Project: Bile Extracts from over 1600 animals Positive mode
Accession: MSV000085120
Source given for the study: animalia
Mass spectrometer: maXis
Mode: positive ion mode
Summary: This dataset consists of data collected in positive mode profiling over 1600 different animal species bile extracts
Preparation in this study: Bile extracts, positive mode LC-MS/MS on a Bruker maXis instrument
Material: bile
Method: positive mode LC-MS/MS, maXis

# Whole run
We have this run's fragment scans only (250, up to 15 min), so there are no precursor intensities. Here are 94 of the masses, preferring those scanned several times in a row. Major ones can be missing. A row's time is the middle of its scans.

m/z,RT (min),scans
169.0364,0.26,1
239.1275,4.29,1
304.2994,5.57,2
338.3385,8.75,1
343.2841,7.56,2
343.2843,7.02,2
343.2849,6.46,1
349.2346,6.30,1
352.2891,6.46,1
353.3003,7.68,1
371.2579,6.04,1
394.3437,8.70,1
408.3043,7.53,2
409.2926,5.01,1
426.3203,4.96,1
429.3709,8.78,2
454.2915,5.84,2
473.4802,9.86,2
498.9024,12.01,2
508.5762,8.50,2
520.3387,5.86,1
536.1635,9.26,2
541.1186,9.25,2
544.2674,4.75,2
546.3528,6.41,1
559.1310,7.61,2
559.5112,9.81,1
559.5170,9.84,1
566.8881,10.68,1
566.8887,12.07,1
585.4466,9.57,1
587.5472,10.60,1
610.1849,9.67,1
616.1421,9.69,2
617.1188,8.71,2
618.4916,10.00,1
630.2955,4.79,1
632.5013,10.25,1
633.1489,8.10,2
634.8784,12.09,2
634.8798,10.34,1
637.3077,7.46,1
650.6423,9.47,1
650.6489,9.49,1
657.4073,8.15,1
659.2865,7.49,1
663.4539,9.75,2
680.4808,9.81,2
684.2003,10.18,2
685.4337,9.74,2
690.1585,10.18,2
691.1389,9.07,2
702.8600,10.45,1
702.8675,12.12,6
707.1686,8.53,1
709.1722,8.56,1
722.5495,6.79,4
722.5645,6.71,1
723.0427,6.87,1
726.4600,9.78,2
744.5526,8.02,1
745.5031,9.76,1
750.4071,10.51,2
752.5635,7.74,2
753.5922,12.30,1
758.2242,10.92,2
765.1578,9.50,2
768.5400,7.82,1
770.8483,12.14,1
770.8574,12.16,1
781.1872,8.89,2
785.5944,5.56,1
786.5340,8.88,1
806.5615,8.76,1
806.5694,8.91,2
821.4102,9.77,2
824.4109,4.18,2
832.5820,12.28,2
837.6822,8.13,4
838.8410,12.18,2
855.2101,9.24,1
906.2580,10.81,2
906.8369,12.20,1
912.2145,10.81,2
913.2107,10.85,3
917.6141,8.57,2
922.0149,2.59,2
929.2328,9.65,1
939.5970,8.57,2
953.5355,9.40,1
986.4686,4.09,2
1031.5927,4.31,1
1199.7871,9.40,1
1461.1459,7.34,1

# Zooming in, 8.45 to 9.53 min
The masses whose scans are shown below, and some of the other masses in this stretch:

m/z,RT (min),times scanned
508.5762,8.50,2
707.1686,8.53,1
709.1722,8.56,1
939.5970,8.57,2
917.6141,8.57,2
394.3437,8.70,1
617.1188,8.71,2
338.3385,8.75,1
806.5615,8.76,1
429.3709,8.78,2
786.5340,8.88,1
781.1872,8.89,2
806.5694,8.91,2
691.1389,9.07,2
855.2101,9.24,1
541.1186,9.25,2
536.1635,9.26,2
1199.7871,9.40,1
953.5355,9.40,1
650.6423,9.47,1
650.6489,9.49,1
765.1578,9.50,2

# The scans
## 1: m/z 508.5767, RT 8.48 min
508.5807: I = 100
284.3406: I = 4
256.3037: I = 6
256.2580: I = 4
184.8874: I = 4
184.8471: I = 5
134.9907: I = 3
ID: Ion formula probably C35H74N+. A better scan would help confirm this.

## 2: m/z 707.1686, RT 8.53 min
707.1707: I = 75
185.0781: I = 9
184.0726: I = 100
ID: Likely siloxane background ion. A better scan would help confirm this.

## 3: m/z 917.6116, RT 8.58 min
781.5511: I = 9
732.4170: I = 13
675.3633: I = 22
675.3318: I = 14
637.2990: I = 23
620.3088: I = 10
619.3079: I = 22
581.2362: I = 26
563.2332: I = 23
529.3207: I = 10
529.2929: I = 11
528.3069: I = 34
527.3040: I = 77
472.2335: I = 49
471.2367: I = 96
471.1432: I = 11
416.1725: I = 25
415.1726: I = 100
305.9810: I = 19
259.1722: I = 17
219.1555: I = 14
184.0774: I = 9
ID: Ion formula probably C56H85O10+.
Structure candidates for C56H84O10 [M+H]+, most likely first:
- CC(C)(C)c1cc(CCC(=O)OCC(CO)(COC(=O)CCc2cc(C(C)(C)C)c(O)c(C(C)(C)C)c2)COC(=O)CCc2cc(C(C)(C)C)c(O)c(C(C)(C)C)c2)cc(C(C)(C)C)c1O (47%)
- other (53%)
Assigned peaks:
- 259.1722: C17H23O2+
- 527.3040: C31H43O7+
- 529.2929: C34H41O5+
- 529.3207: C31H45O7+
- 563.2332: C32H35O9+
- 581.2362: C32H37O10+
- 637.2990: C36H45O10+
- 675.3633: C40H51O9+

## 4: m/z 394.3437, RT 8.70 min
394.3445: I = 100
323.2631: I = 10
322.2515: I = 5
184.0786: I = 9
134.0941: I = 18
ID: The ion is C28H44N+. A better scan would help confirm this.

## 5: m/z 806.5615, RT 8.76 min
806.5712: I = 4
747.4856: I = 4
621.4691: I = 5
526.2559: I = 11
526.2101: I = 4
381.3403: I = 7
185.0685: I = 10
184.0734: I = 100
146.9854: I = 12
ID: Tentatively the lipid PC 38:6 (C46H80NO8P, [M+H]+).
Assigned peaks:
- 146.9854: C4H4O4P+
- 184.0734: C5H15NO4P+
- 526.2559: C26H41NO8P+
- 806.5712: precursor

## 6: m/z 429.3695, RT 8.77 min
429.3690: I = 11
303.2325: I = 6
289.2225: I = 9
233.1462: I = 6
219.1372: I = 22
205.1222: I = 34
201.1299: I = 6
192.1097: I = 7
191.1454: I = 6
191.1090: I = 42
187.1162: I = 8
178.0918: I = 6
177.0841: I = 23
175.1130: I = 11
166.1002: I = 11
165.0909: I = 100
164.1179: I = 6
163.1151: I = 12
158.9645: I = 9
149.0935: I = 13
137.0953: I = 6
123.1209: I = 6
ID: Ion formula probably C29H49O2+.
Assigned peaks:
- 137.0953: C9H13O+
- 165.0909: C10H13O2+
- 175.1130: C12H15O+
- 191.1090: C12H15O2+
- 191.1454: C13H19O+
- 201.1299: C14H17O+
- 205.1222: C13H17O2+
- 219.1372: C14H19O2+
- 303.2325: C20H31O2+

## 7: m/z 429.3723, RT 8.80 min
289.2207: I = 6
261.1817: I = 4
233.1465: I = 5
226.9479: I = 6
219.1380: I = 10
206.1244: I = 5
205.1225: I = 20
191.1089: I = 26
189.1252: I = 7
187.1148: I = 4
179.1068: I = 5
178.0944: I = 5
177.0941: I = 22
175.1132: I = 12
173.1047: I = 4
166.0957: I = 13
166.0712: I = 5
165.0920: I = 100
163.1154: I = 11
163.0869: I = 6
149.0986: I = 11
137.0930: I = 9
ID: The ion is C29H49O2+. Likely class: Prenol lipids.
Structure candidates for C29H48O2 [M+H]+, most likely first:
- Cc1c(C)c2c(c(C)c1O)CCC(C)(C=CCC(C)CCCC(C)CCCC(C)C)O2 (26%)
- other (74%)
Assigned peaks:
- 149.0986: C10H13O+
- 165.0920: C10H13O2+
- 175.1132: C12H15O+
- 179.1068: C11H15O2+
- 191.1089: C12H15O2+
- 205.1225: C13H17O2+
- 219.1380: C14H19O2+
- 289.2207: C19H29O2+

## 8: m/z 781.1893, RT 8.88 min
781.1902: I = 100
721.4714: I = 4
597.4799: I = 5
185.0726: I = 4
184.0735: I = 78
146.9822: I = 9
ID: Likely siloxane background ion. A better scan would help confirm this.

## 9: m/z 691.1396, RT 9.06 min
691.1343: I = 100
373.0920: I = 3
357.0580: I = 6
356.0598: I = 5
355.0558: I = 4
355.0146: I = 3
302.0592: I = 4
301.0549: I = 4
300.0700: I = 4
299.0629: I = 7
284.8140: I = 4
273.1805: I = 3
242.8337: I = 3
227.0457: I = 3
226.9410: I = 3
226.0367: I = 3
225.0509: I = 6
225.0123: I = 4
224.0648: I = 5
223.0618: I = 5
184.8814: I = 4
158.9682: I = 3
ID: Likely inorganic or metal-containing ion. A better scan would help confirm this.

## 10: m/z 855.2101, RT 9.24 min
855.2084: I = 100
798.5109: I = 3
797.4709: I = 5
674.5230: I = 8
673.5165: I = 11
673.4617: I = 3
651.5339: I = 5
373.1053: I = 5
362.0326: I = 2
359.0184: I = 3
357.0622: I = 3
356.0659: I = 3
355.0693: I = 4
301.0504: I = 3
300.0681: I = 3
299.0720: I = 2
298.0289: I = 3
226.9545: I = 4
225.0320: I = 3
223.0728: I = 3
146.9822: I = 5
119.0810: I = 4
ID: Ion formula probably C42H40NaO18+. A better scan would help confirm this.

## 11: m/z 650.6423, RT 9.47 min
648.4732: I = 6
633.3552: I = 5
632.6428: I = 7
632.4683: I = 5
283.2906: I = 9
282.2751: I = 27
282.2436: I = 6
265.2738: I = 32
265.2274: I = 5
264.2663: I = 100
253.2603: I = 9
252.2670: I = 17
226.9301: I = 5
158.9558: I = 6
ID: The ion is C42H84NO3+. A better scan would help confirm this.

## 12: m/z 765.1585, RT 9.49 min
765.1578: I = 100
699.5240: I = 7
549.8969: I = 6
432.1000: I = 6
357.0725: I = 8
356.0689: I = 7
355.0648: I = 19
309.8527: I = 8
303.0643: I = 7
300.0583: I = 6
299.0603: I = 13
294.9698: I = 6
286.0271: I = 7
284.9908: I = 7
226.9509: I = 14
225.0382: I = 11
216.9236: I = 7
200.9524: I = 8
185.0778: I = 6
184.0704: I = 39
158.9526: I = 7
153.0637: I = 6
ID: Likely siloxane background ion. A better scan would help confirm this.

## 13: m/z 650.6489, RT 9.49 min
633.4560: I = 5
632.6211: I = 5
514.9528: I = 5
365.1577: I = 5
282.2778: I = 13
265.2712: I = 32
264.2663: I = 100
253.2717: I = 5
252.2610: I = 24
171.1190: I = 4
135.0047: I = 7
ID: Ion formula probably C42H84NO3+. A better scan would help confirm this.

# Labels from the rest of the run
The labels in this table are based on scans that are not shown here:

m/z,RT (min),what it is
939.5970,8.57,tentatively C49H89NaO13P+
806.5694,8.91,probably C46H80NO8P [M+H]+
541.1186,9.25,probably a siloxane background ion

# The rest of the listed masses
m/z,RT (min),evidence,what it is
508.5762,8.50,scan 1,tentatively C35H74N+
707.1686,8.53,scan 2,probably a siloxane background ion
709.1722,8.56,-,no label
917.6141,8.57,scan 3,tentatively C56H85O10+
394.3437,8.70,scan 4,probably C28H44N+
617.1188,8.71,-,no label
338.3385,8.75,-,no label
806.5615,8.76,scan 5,"tentatively PC 38:6, C46H80NO8P [M+H]+"
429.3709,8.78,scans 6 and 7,tentatively C29H49O2+
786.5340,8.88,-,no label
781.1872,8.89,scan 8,probably a siloxane background ion
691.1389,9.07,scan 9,probably an inorganic or metal-containing ion
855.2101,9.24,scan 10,tentatively C42H40NaO18+
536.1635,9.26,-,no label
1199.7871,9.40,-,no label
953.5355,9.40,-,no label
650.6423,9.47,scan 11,probably C42H84NO3+
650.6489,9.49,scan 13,tentatively C42H84NO3+
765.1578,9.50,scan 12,probably a siloxane background ion